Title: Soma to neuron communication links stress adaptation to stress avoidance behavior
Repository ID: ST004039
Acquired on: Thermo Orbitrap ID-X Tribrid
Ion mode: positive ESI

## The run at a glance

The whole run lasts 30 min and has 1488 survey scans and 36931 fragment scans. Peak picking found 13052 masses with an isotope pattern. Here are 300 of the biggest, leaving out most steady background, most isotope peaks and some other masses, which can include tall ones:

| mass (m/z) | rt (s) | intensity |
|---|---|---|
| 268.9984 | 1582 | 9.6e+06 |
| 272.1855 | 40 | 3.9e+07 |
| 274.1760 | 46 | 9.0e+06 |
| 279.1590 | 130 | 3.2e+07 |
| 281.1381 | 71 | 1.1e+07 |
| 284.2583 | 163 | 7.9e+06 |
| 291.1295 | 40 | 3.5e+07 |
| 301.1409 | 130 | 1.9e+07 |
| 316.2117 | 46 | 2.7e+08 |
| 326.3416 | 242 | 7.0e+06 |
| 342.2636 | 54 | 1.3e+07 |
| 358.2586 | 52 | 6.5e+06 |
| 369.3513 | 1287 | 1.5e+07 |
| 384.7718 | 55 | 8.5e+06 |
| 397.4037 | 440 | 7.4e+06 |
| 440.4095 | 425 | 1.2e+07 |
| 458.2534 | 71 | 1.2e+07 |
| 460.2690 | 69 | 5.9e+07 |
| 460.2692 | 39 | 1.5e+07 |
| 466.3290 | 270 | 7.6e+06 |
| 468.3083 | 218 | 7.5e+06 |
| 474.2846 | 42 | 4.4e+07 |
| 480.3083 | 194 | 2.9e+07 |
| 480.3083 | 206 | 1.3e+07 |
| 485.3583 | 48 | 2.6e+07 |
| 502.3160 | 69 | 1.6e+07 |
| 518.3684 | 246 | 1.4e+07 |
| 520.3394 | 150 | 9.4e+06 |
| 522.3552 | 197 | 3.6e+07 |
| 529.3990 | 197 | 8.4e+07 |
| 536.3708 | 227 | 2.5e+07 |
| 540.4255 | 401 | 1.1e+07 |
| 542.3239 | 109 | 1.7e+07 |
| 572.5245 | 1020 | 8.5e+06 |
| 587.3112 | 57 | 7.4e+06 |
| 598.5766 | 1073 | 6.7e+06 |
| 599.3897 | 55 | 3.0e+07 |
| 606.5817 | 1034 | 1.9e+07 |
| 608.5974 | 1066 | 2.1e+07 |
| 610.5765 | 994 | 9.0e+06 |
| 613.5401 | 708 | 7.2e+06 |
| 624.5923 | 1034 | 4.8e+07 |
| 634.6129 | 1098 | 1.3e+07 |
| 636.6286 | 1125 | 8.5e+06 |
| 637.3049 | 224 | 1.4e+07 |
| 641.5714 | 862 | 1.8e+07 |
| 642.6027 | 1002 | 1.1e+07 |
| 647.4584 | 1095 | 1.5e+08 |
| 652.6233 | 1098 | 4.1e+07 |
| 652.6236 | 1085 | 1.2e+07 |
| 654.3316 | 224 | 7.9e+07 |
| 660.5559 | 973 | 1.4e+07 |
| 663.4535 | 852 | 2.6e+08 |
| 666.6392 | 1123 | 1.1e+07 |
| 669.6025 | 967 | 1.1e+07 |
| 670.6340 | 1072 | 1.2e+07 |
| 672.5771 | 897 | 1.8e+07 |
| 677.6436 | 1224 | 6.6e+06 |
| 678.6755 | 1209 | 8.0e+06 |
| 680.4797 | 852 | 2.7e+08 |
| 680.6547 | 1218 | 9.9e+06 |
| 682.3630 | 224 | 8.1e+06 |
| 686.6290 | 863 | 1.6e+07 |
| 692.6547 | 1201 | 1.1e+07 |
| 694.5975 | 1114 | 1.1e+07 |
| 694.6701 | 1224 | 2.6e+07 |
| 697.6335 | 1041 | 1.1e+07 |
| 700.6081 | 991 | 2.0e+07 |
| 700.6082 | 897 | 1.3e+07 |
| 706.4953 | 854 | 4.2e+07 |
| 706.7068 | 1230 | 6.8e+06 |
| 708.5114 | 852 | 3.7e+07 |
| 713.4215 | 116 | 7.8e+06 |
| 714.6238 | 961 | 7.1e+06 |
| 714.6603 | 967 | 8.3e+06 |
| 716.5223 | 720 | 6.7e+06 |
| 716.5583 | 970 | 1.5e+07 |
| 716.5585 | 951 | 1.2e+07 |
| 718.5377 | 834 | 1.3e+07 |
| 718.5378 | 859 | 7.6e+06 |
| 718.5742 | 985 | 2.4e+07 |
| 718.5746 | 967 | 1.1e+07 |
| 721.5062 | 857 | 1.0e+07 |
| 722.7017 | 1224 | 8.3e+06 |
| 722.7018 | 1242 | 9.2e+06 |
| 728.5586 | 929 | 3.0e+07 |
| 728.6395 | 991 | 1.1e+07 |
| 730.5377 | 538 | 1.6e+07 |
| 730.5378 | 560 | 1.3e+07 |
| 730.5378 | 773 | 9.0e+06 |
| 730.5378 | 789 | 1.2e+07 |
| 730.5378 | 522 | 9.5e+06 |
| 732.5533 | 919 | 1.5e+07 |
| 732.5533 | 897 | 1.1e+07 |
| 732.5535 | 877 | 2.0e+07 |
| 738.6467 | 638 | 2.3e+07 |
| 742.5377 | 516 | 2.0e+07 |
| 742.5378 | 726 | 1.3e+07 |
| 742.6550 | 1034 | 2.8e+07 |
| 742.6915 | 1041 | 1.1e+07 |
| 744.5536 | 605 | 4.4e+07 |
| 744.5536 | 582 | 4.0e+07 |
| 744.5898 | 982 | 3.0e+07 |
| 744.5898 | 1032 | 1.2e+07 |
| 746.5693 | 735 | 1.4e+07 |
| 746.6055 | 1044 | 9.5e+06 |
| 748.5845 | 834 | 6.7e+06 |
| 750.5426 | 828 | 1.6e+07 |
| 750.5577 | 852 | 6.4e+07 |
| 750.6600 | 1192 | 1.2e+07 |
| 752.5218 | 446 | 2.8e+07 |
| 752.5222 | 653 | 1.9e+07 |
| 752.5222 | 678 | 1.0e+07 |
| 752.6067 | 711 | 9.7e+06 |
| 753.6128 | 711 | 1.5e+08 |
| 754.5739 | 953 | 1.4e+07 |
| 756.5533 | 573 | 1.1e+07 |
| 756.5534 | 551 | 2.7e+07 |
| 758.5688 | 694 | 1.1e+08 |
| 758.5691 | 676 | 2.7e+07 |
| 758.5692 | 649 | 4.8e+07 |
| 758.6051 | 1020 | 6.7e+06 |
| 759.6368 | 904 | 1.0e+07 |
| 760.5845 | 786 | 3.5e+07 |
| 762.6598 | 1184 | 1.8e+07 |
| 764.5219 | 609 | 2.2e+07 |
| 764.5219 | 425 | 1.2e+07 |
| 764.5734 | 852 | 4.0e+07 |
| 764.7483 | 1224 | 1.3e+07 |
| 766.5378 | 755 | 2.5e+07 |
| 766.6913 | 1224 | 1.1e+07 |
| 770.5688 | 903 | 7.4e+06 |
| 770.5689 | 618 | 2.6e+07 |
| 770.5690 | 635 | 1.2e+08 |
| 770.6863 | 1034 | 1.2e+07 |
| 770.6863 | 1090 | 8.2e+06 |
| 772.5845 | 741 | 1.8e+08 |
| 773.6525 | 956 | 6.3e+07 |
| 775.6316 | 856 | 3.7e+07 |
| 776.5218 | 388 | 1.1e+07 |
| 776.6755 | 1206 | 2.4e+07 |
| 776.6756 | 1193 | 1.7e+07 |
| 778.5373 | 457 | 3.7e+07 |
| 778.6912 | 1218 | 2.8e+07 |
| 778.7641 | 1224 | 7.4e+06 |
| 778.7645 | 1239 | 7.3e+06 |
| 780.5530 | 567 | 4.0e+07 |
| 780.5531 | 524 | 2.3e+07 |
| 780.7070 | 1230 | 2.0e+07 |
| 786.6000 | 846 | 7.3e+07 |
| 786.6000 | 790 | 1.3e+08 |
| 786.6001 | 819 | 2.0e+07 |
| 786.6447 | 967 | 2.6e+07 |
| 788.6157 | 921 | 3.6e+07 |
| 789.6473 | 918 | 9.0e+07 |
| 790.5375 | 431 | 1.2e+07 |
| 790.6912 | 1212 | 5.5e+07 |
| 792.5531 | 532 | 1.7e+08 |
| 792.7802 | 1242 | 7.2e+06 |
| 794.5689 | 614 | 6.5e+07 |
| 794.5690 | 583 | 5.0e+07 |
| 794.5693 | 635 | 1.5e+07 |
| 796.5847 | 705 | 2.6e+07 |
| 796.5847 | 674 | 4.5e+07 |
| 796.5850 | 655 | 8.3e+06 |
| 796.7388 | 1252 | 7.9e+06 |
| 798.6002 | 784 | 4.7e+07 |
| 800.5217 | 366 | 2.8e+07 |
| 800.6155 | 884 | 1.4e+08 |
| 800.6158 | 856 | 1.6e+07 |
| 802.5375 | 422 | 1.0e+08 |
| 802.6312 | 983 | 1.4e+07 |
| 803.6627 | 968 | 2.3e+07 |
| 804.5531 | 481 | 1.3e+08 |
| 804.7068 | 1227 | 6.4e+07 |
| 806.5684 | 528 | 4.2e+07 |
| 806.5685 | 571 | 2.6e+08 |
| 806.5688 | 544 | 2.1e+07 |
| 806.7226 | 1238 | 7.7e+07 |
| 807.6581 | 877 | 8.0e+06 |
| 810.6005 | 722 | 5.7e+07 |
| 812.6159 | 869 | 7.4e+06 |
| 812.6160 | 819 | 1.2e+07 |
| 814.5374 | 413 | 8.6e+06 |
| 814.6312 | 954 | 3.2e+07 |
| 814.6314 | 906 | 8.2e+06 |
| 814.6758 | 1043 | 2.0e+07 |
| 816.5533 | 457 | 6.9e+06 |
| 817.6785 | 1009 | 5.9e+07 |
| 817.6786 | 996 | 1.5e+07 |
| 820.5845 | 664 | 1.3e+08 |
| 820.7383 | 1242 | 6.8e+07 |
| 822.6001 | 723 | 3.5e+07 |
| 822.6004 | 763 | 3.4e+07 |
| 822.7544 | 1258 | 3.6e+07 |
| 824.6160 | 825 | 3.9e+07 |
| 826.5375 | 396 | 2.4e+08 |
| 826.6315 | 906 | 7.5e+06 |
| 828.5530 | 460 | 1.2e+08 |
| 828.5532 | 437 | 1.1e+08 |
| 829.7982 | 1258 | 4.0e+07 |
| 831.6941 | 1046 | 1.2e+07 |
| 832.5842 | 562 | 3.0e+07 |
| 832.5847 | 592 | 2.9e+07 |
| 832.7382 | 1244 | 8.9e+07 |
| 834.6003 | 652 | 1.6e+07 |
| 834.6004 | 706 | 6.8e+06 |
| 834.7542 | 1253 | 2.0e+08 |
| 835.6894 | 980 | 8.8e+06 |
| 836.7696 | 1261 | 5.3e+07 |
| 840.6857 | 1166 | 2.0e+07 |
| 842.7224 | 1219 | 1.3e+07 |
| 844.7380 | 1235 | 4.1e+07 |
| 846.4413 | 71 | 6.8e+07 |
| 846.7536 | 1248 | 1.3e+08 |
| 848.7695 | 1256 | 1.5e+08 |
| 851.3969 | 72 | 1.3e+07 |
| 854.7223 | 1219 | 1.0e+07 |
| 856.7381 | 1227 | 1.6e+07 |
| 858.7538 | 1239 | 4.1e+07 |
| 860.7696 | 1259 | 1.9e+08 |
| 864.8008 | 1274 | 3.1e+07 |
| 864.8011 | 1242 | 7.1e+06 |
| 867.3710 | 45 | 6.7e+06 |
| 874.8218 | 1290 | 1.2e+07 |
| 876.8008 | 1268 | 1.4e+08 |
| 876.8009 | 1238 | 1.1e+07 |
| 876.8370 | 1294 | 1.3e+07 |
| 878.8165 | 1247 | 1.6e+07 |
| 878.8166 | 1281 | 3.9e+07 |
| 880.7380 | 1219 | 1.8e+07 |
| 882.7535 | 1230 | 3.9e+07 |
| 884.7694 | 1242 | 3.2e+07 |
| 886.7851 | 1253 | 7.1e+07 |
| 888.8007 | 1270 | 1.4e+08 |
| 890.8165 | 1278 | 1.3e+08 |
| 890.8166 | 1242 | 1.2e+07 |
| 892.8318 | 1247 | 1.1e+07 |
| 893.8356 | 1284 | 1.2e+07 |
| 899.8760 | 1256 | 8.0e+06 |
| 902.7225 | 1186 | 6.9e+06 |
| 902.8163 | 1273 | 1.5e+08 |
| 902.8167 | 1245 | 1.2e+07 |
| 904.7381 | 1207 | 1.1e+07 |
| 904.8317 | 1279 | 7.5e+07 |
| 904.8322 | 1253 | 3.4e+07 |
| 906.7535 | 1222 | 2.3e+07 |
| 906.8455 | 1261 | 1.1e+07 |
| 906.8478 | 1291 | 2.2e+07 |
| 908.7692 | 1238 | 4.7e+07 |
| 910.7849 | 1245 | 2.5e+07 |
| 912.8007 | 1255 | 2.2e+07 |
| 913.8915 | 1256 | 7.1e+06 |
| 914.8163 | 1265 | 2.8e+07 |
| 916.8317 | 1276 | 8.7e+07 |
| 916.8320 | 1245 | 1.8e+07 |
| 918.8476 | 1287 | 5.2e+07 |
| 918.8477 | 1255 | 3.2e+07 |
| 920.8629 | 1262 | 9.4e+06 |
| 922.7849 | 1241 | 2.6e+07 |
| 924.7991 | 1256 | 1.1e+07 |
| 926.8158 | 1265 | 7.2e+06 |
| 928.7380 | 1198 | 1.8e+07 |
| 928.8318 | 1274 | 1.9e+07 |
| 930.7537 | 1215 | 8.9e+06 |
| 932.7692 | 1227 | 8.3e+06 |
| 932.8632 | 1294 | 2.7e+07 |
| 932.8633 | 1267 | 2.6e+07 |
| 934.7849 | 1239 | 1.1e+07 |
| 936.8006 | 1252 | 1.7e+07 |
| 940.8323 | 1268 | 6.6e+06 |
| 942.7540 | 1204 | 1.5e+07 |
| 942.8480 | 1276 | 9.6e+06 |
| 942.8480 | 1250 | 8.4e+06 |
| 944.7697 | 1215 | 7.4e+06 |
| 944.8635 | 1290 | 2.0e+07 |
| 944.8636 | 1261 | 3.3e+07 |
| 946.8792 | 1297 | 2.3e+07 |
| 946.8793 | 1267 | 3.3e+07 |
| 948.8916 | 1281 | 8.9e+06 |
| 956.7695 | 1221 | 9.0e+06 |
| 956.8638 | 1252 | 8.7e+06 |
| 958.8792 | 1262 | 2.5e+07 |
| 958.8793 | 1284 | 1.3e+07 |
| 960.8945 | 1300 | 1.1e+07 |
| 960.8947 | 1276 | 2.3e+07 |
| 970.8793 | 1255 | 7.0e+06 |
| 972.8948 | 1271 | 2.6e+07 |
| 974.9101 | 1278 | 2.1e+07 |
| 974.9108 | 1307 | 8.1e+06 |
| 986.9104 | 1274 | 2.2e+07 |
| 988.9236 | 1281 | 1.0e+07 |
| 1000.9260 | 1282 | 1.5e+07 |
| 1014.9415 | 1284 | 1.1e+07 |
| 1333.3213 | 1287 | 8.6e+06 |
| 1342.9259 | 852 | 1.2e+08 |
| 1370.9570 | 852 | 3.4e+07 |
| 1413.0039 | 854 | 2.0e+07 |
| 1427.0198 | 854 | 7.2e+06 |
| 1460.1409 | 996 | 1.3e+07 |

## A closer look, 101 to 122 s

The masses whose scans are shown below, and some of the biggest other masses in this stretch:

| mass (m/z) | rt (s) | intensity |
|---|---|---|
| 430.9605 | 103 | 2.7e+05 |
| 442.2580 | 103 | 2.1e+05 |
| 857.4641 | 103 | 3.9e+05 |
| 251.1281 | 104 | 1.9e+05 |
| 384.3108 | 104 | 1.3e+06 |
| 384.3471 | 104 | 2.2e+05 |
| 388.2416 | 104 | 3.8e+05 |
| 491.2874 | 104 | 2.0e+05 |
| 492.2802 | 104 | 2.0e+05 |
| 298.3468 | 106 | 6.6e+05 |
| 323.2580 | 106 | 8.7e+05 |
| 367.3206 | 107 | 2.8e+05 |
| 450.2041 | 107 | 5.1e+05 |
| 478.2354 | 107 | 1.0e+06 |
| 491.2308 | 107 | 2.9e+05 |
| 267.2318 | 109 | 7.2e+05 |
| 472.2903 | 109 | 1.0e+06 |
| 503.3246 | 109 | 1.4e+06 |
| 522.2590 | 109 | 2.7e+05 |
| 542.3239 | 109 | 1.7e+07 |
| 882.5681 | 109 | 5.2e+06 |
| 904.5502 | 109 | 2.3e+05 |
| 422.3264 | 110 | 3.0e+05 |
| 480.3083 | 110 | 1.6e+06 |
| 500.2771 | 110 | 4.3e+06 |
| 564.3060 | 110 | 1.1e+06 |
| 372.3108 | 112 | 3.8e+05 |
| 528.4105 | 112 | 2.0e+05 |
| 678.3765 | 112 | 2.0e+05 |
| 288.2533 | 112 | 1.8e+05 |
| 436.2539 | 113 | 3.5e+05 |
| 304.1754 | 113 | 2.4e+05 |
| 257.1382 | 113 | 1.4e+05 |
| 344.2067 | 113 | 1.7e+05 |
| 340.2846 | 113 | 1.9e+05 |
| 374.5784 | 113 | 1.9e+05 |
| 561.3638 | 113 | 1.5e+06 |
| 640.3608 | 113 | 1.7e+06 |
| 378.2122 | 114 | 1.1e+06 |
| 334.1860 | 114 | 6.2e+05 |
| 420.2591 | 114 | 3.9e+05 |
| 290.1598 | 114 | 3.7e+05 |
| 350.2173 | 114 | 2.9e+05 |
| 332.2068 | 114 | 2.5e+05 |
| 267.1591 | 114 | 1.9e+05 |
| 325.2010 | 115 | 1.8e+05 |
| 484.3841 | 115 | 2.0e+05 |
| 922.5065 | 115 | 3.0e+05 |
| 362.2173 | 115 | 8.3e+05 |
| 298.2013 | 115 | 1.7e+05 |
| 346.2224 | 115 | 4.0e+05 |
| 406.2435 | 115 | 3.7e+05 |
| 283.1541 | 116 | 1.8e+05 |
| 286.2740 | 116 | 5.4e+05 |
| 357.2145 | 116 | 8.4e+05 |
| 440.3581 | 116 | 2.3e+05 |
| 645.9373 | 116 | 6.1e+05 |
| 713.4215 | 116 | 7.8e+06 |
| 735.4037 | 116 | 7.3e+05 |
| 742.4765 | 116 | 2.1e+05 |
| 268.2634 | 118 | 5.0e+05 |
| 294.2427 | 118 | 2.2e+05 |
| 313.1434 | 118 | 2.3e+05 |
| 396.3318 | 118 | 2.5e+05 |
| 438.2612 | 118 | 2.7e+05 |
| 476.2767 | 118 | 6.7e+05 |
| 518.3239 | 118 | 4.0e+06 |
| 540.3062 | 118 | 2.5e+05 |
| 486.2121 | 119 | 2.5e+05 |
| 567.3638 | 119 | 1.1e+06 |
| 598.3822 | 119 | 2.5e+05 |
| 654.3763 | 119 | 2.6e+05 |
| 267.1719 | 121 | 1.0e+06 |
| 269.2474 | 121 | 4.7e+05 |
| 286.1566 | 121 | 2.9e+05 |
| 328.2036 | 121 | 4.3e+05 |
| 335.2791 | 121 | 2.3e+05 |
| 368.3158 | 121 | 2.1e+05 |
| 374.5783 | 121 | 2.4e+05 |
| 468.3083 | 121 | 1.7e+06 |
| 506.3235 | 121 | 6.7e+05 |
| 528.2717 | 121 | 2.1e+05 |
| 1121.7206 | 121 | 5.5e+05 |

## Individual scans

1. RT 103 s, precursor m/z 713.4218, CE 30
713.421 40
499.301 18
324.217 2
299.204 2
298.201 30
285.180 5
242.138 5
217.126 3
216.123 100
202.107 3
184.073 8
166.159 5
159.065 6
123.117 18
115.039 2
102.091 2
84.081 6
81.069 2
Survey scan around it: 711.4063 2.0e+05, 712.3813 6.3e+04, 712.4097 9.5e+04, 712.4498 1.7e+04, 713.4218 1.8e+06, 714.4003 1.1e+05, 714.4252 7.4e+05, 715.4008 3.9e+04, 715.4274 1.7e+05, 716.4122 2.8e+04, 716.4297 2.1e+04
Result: Tentative composition C36H61N2O12+.
Peaks:
84.081: C5H10N+
123.117: C9H15+
159.065: C7H11O4+
166.159: C11H20N+
216.123: C10H18NO4+
242.138: C12H20NO4+
285.180: C14H25N2O4+
298.201: C16H28NO4+
499.301: C25H43N2O8+
713.421: precursor

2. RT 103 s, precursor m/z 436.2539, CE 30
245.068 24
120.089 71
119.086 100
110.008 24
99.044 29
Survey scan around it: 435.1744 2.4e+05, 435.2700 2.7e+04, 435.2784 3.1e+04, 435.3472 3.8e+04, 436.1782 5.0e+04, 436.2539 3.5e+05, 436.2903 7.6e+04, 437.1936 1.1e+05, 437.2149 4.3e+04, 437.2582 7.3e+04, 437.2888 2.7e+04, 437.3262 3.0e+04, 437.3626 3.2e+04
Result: Low-mass fragments fit 119.086 C9H11+, 99.044 C5H7O2+.

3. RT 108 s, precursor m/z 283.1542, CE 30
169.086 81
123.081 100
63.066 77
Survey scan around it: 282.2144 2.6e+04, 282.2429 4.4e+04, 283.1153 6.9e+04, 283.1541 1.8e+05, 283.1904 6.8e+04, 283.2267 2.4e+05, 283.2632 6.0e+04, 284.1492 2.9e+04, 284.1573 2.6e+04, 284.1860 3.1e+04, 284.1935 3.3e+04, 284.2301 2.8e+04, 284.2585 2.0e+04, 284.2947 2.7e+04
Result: Tentative composition C15H23O5+. A better scan would help confirm this. The spectrum may be mixed.
Peaks:
123.081: C8H11O+
169.086: C9H13O3+

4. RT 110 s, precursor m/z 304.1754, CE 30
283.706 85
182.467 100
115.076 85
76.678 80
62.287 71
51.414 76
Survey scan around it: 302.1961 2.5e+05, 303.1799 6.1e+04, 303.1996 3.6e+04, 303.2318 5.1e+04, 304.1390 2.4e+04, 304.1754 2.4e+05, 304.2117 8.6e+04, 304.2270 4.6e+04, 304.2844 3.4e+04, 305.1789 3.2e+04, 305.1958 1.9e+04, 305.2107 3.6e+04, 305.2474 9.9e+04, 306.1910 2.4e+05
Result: Tentative composition C14H26NO6+. A better scan would help confirm this. Much of the strong signal is not assigned to this ion.

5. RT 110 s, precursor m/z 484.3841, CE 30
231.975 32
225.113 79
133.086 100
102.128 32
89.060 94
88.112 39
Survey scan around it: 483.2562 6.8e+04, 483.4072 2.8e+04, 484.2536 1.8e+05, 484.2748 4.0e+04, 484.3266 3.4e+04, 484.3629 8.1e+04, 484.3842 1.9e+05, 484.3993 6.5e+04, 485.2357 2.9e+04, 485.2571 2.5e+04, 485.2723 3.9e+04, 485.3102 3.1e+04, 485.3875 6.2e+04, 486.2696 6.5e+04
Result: Composition C24H54NO8+; not identified further. Class: Organooxygen compounds. A better scan would help confirm this. The spectrum may be mixed.
Peaks:
89.060: C4H9O2+
133.086: C6H13O3+
225.113: C12H17O4+

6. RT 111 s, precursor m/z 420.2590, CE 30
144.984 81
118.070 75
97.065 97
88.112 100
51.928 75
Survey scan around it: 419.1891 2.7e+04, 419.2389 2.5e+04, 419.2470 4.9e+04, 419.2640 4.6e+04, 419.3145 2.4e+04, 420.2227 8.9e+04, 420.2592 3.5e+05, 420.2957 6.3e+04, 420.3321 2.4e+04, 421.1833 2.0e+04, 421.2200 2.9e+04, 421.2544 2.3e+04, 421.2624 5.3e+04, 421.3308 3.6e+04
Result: Tentative composition C20H38NO8+. A better scan would help confirm this.

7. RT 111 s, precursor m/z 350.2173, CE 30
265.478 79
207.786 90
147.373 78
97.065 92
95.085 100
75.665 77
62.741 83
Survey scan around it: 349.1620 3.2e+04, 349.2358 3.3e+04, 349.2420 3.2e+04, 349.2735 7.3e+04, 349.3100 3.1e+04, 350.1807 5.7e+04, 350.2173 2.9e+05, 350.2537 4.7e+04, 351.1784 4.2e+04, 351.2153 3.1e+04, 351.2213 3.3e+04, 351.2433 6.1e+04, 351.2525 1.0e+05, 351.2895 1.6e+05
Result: Composition C16H32NO7+; not identified further. A better scan would help confirm this. Much of the strong signal is not assigned to this ion.

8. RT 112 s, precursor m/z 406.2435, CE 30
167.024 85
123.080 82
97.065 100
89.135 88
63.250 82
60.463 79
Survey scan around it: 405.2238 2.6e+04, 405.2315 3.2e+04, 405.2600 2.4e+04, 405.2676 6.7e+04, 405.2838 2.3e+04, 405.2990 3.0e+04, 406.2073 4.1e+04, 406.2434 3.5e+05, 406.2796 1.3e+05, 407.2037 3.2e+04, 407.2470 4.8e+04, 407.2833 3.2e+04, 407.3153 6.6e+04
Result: Tentative composition C19H36NO8+. A better scan would help confirm this. Much of the strong signal is not assigned to this ion.

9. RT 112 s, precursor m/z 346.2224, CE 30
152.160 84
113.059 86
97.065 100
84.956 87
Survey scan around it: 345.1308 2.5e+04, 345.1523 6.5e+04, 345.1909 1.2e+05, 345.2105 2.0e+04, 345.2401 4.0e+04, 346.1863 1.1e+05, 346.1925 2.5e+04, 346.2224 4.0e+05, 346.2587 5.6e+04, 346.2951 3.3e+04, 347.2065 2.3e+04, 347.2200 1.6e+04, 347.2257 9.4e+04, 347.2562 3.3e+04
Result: Tentative composition C17H32NO6+. A better scan would help confirm this.
Peaks:
97.065: C6H9O+
113.059: C6H9O2+

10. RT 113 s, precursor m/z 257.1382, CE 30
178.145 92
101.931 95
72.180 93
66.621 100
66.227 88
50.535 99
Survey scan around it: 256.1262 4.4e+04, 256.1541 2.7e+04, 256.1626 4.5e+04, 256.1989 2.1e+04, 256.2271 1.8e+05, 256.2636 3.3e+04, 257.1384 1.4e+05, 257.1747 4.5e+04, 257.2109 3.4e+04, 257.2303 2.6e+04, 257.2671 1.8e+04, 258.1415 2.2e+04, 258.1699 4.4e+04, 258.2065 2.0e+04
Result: Tentative composition C13H21O5+. Another ion of the same compound would help confirm this. Much of the strong signal is not assigned to this ion.

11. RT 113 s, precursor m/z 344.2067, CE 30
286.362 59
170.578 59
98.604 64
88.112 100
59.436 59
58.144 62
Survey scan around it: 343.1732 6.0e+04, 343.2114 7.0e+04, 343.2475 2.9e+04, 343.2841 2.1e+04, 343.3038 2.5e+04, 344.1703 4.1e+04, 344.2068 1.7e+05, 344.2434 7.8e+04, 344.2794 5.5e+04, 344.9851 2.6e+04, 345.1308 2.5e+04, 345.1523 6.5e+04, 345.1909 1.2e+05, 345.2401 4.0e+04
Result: Tentative composition C17H30NO6+. Another ion of the same compound would help confirm this. Much of the strong signal is not assigned to this ion. The spectrum may be mixed.

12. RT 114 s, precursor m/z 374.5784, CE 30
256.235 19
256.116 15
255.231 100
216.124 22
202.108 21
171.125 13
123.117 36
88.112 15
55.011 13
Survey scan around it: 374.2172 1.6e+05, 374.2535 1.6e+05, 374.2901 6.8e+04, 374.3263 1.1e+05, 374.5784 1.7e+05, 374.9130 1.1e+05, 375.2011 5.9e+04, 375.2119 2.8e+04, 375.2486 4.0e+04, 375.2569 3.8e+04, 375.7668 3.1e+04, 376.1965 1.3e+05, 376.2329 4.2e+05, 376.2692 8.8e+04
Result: Low-mass fragments fit 123.117 C9H15+, 88.112 C5H14N+. The spectrum may be mixed.

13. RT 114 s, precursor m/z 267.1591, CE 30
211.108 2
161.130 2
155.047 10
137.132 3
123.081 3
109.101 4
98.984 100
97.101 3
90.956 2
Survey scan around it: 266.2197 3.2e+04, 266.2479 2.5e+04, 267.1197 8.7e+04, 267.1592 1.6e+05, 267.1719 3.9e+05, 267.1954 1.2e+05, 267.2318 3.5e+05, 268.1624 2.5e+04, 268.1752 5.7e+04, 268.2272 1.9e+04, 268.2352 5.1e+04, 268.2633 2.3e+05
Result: Composition C15H23O4+; not identified further. A better scan would help confirm this. Much of the strong signal is not assigned to this ion. The spectrum may be mixed.

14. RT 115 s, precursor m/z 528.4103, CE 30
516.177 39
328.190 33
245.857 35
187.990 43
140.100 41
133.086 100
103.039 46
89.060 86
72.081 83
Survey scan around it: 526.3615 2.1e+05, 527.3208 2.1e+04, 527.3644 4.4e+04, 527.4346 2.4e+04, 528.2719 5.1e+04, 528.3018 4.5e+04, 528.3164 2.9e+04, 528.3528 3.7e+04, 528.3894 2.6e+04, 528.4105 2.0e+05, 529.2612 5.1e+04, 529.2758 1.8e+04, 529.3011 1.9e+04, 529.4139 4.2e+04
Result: Tentative composition C26H58NO9+.
Peaks:
89.060: C4H9O2+
103.039: C4H7O3+
133.086: C6H13O3+

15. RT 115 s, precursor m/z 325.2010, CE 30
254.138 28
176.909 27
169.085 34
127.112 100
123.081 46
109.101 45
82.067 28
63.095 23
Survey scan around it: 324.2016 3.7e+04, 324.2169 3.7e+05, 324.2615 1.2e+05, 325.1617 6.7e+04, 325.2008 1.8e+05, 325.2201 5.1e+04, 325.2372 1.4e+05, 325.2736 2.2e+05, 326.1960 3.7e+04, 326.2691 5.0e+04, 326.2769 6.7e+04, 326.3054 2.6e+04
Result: Tentative composition C18H29O5+. A better scan would help confirm this. The spectrum may be mixed.
Peaks:
109.101: C8H13+
123.081: C8H11O+
127.112: C8H15O+
169.085: C9H13O3+
Candidates for C18H28O5 [M+H]+, with the chance of each:
Hymeglusin, CC(=CC(=O)O)C=C(C)CC(C)CCCCC1OC(=O)C1CO, p=0.13
other, p=0.87

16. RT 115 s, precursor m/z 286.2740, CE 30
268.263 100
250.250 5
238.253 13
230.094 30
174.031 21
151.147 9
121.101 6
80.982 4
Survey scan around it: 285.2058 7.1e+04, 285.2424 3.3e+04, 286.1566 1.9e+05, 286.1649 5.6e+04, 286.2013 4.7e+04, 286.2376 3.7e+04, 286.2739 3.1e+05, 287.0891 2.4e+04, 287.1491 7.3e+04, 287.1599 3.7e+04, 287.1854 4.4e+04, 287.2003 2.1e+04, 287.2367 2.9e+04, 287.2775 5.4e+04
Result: Likely formula C17H35NO2 ([M+H]+, ion C17H36NO2+).
Peaks:
121.101: C9H13+
151.147: C11H19+
238.253: C16H32N+ loss of CH4O2
268.263: C17H34NO+ loss of H2O

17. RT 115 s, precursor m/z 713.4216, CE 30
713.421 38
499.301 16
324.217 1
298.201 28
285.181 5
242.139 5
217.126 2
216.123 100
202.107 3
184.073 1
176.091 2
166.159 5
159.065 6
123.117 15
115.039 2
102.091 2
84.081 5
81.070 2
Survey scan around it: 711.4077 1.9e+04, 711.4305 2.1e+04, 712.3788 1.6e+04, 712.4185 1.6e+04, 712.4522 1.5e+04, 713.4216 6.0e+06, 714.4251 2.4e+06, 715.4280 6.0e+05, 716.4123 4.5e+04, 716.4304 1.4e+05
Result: Tentative composition C36H61N2O12+.
Peaks:
84.081: C5H10N+
123.117: C9H15+
159.065: C7H11O4+
166.159: C11H20N+
216.123: C10H18NO4+
242.139: C12H20NO4+
285.181: C14H25N2O4+
298.201: C16H28NO4+
499.301: C25H43N2O8+
713.421: precursor

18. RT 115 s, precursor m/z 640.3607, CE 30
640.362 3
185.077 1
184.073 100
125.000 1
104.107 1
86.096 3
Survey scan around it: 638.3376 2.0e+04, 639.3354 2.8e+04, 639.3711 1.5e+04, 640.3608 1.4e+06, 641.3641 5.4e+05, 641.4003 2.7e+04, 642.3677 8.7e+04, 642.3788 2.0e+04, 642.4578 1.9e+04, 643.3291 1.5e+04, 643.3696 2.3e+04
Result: Tentative composition C33H55NO9P+.
Peaks:
184.073: C5H15NO4P+
640.362: precursor

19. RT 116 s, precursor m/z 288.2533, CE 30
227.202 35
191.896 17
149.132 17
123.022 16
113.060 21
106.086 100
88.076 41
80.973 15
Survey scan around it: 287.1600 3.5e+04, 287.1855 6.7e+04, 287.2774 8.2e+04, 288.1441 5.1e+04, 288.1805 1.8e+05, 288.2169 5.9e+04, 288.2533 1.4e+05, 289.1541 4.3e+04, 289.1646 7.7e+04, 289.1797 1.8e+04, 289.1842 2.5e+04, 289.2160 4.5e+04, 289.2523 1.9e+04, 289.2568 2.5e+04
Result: [M+H]+ of C16H33NO3: Lauryl diethanolamide, CCCCCCCCCCCC(=O)N(CCO)CCO, or an isomer much like it. Class: Fatty Acyls.
Peaks:
88.076: C4H10NO+
106.086: C4H12NO2+
113.060: C6H9O2+
149.132: C11H17+
Candidates for C16H33NO3 [M+H]+, with the chance of each:
Lauryl diethanolamide, CCCCCCCCCCCC(=O)N(CCO)CCO, p=0.15
other, p=0.85

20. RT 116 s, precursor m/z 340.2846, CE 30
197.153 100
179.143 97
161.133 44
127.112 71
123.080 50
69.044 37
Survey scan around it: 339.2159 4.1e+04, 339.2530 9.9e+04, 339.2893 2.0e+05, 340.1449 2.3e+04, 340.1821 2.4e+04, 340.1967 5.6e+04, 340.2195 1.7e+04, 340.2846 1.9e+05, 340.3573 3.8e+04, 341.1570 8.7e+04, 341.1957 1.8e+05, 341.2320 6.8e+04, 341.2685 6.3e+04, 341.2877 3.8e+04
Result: Composition C20H38NO3+; not identified further.
Peaks:
123.080: C8H11O+
127.112: C8H15O+
161.133: C12H17+
179.143: C12H19O+
197.153: C12H21O2+

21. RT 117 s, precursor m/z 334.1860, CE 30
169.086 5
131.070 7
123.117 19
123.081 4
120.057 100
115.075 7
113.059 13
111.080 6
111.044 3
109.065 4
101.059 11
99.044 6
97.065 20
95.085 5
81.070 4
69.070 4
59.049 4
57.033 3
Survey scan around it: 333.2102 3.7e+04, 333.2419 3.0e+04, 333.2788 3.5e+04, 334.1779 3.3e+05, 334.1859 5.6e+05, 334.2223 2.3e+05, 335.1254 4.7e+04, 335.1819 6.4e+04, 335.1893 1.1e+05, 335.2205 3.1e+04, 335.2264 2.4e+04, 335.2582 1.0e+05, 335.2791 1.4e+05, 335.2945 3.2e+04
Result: Likely formula C15H24O7 ([M+NH4]+, ion C15H28NO7+). A better scan would help confirm this. The spectrum may be mixed.
Peaks:
95.085: C7H11+
97.065: C6H9O+
99.044: C5H7O2+
101.059: C5H9O2+
109.065: C7H9O+
111.080: C7H11O+
113.059: C6H9O2+
115.075: C6H11O2+
120.057: C8H8O+•
123.117: C9H15+
131.070: C6H11O3+
169.086: C9H13O3+

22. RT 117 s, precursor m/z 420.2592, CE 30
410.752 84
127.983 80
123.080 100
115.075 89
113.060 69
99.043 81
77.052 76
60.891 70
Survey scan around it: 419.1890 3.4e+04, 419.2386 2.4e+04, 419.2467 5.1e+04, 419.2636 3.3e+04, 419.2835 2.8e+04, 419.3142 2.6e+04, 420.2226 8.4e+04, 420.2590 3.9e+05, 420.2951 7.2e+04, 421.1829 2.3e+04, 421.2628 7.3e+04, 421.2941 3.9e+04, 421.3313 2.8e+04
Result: Composition C20H38NO8+; not identified further. A better scan would help confirm this.
Peaks:
99.043: C5H7O2+
113.060: C6H9O2+
115.075: C6H11O2+
123.080: C8H11O+

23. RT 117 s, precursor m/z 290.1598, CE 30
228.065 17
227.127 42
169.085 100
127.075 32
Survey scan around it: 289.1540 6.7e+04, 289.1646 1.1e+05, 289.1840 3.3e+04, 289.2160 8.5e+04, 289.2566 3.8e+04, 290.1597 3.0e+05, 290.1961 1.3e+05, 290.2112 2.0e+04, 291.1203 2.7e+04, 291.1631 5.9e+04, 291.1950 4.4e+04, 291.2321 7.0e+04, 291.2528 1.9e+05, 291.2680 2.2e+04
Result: Composition C13H24NO6+; not identified further.
Peaks:
127.075: C7H11O2+
169.085: C9H13O3+
227.127: C12H19O4+ loss of CH5NO2
Candidates for C13H23NO6 [M+H]+, with the chance of each:
diethyl 2-[(2S)-4-methyl-1-nitropentan-2-yl]propanedioate, CCOC(=O)C(C(=O)OCC)C(CC(C)C)C[N+](=O)[O-], p=0.26
other, p=0.74

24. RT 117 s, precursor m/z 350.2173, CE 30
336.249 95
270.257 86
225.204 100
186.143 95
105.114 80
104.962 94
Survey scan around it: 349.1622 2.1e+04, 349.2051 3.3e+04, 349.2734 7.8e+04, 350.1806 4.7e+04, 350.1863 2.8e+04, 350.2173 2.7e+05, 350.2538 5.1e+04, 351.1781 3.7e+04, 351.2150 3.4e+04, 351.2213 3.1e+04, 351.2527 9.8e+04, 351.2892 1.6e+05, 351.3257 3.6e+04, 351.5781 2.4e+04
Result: Composition C16H32NO7+; not identified further. A better scan would help confirm this. Much of the strong signal is not assigned to this ion.

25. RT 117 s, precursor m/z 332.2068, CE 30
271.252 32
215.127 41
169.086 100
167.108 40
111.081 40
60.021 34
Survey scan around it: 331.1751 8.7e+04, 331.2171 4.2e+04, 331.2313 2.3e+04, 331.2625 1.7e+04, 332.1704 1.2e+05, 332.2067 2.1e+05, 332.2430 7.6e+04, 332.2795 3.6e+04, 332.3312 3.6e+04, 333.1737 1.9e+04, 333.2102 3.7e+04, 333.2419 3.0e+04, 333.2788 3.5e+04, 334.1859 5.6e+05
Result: Tentative composition C16H30NO6+. A better scan would help confirm this. The spectrum may be mixed.
Peaks:
111.081: C7H11O+
169.086: C9H13O3+
215.127: C11H19O4+

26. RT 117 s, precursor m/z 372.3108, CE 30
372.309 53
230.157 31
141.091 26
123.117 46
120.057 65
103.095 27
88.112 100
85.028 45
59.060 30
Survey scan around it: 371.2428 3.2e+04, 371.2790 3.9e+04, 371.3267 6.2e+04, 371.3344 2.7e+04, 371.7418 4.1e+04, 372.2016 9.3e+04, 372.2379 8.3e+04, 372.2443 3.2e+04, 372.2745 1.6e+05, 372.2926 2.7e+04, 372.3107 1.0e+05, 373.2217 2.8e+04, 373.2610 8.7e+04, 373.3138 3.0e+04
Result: Tentative composition C21H42NO4+. A better scan would help confirm this. The spectrum may be mixed.
Peaks:
85.028: C4H5O2+
88.112: C5H14N+
120.057: C8H8O+•
123.117: C9H15+
141.091: C8H13O2+
372.309: precursor

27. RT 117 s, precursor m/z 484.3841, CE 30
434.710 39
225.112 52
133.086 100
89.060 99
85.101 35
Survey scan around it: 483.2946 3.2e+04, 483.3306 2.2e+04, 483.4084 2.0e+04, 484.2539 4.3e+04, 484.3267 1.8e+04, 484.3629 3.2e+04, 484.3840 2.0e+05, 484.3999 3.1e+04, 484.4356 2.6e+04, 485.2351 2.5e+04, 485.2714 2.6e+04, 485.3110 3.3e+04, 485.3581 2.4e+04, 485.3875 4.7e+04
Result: Tentative composition C24H54NO8+.
Peaks:
85.101: C6H13+
89.060: C4H9O2+
133.086: C6H13O3+
225.112: C12H17O4+
Candidates for C24H50O8 [M+NH4]+, with the chance of each:
CCCCCCCCCCOCCOCCOCCOCCOCCOCCOCCO, p=0.34
other, p=0.66

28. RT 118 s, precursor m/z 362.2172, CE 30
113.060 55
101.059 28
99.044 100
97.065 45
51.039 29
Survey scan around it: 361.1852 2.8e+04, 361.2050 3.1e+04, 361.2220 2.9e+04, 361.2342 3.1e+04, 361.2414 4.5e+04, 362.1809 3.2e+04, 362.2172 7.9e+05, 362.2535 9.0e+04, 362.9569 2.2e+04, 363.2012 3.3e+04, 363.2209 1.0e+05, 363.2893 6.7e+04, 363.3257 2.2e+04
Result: Likely formula C17H28O7 ([M+NH4]+, ion C17H32NO7+).
Peaks:
97.065: C6H9O+
99.044: C5H7O2+
101.059: C5H9O2+
113.060: C6H9O2+
Candidates for C17H28O7 [M+NH4]+, with the chance of each:
[6-oxo-6-(2-prop-2-enoyloxyethoxy)hexyl] 6-hydroxyhexanoate, C=CC(=O)OCCOC(=O)CCCCCOC(=O)CCCCCO, p=0.34
other, p=0.66

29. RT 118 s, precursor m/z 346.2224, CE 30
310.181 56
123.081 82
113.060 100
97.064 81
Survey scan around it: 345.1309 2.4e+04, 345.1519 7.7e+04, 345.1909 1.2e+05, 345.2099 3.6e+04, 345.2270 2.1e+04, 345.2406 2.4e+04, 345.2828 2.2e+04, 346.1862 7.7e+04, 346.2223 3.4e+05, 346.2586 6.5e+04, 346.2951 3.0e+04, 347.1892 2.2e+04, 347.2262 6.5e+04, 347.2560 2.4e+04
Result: Composition C17H32NO6+; not identified further.
Peaks:
97.064: C6H9O+
113.060: C6H9O2+
123.081: C8H11O+

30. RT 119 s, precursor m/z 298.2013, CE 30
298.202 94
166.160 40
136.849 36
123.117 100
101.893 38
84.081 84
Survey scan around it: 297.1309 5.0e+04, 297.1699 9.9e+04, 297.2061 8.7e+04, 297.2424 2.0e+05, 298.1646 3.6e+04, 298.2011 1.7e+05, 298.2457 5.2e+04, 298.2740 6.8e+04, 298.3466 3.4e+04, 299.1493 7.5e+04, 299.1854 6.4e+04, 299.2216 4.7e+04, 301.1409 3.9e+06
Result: Composition C16H28NO4+; not identified further.
Peaks:
84.081: C5H10N+
123.117: C9H15+
166.160: C11H20N+
298.202: precursor

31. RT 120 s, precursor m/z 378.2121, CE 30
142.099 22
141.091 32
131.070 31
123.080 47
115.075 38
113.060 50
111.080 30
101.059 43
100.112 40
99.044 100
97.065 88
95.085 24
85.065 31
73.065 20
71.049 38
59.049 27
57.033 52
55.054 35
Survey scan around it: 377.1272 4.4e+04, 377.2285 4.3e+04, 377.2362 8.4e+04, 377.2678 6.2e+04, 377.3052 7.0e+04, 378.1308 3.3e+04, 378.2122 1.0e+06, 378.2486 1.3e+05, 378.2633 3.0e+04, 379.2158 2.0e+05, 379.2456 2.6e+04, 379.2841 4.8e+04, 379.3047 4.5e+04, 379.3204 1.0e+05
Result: Composition C17H32NO8+; not identified further.
Peaks:
55.054: C4H7+
57.033: C3H5O+
59.049: C3H7O+
71.049: C4H7O+
73.065: C4H9O+
85.065: C5H9O+
95.085: C7H11+
97.065: C6H9O+
99.044: C5H7O2+
101.059: C5H9O2+
111.080: C7H11O+
113.060: C6H9O2+
115.075: C6H11O2+
123.080: C8H11O+
131.070: C6H11O3+
141.091: C8H13O2+

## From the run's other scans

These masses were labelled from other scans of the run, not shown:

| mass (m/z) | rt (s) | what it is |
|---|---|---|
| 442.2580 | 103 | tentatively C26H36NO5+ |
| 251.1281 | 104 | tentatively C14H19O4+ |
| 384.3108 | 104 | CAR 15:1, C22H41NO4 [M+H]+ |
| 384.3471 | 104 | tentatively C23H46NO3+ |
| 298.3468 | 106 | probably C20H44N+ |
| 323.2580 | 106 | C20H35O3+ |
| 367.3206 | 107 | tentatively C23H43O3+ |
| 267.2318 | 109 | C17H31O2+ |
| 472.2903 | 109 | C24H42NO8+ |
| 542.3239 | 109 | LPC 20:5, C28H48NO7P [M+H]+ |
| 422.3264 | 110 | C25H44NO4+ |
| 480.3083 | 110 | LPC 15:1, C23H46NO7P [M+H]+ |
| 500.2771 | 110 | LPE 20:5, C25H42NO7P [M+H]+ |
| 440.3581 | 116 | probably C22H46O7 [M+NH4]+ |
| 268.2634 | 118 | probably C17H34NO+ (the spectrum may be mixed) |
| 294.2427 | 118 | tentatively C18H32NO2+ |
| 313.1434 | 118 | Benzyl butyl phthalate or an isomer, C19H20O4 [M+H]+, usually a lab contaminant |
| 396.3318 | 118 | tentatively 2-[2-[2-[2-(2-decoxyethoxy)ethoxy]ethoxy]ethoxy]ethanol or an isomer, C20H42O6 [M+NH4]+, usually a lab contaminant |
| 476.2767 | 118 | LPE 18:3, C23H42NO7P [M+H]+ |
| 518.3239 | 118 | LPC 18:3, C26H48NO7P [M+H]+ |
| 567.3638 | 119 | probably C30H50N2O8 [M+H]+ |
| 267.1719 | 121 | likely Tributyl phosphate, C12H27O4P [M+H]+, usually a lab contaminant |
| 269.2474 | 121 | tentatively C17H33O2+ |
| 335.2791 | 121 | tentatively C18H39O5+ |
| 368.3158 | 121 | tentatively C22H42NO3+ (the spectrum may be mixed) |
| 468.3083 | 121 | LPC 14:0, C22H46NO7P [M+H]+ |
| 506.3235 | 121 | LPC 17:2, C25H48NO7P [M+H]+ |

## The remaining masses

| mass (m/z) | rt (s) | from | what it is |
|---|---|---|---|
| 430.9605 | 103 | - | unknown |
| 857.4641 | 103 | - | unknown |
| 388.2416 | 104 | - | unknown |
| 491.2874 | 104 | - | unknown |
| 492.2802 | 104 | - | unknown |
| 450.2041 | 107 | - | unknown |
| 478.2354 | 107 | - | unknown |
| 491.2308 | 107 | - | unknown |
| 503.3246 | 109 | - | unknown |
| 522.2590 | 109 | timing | probably [M+Na]+ of the molecule that gives 500.2771 (LPE 20:5) |
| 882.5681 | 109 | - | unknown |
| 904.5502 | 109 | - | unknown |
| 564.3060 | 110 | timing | probably [M+Na]+ of the molecule that gives 542.3239 (LPC 20:5) |
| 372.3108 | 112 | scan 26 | tentatively C21H42NO4+ (the spectrum may be mixed) |
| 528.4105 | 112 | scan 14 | tentatively C26H58NO9+ |
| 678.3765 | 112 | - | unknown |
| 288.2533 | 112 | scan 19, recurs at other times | Lauryl diethanolamide or an isomer, C16H33NO3 [M+H]+, usually a lab contaminant (perhaps background, or a peak's tail) |
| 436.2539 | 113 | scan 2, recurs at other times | unknown (perhaps background, or a peak's tail) |
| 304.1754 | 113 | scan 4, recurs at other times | tentatively C14H26NO6+ (the spectrum may be mixed) (perhaps background, or a peak's tail) |
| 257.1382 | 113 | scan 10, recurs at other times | tentatively C13H21O5+ (the spectrum may be mixed) (perhaps background, or a peak's tail) |
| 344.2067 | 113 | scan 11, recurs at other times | tentatively C17H30NO6+ (the spectrum may be mixed) (perhaps background, or a peak's tail) |
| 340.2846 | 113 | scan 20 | C20H38NO3+ |
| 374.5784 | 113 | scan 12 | unknown |
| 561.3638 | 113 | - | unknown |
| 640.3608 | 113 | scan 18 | tentatively C33H55NO9P+ |
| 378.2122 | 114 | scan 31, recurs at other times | C17H32NO8+ (perhaps background, or a peak's tail) |
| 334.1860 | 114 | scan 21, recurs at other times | probably C15H24O7 [M+NH4]+ (the spectrum may be mixed) (perhaps background, or a peak's tail) |
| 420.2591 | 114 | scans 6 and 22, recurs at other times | tentatively C20H38NO8+ (perhaps background, or a peak's tail) |
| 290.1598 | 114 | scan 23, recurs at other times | C13H24NO6+ (perhaps background, or a peak's tail) |
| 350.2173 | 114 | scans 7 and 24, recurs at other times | probably C16H32NO7+ (the spectrum may be mixed) (perhaps background, or a peak's tail) |
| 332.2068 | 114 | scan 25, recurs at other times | tentatively C16H30NO6+ (the spectrum may be mixed) (perhaps background, or a peak's tail) |
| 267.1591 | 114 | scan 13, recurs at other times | probably C15H23O4+ (the spectrum may be mixed) (perhaps background, or a peak's tail) |
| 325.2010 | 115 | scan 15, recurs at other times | tentatively C18H29O5+ (the spectrum may be mixed) (perhaps background, or a peak's tail) |
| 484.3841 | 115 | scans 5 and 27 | probably C24H54NO8+ (the spectrum may be mixed) |
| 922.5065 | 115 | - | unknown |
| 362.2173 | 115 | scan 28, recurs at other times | probably C17H28O7 [M+NH4]+ (perhaps background, or a peak's tail) |
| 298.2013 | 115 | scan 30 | C16H28NO4+ |
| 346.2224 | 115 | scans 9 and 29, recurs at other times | tentatively C17H32NO6+ (perhaps background, or a peak's tail) |
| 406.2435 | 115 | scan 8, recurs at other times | tentatively C19H36NO8+ (the spectrum may be mixed) (perhaps background, or a peak's tail) |
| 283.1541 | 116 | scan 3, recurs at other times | tentatively C15H23O5+ (the spectrum may be mixed) (perhaps background, or a peak's tail) |
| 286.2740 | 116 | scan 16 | probably C17H35NO2 [M+H]+ |
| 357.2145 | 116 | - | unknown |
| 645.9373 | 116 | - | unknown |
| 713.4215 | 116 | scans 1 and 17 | tentatively C36H61N2O12+ |
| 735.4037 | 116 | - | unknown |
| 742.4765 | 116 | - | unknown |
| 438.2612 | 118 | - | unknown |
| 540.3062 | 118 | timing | probably [M+Na]+ of the molecule that gives 518.3239 (LPC 18:3) |
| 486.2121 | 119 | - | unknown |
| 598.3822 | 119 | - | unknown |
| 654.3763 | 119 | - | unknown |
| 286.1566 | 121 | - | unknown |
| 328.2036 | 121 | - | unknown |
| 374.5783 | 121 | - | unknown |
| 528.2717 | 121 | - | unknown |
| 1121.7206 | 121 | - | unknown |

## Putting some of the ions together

- At 109 s, 2 masses probably come from one molecule, LPC 20:5 (C28H48NO7P): 542.3239 [M+H]+ and 564.3060 [M+Na]+.
- At 110 s, 2 masses probably come from one molecule, LPE 20:5 (C25H42NO7P): 500.2771 [M+H]+ and 522.2590 [M+Na]+.
- At 118 s, 2 masses probably come from one molecule, LPC 18:3 (C26H48NO7P): 518.3239 [M+H]+ and 540.3062 [M+Na]+.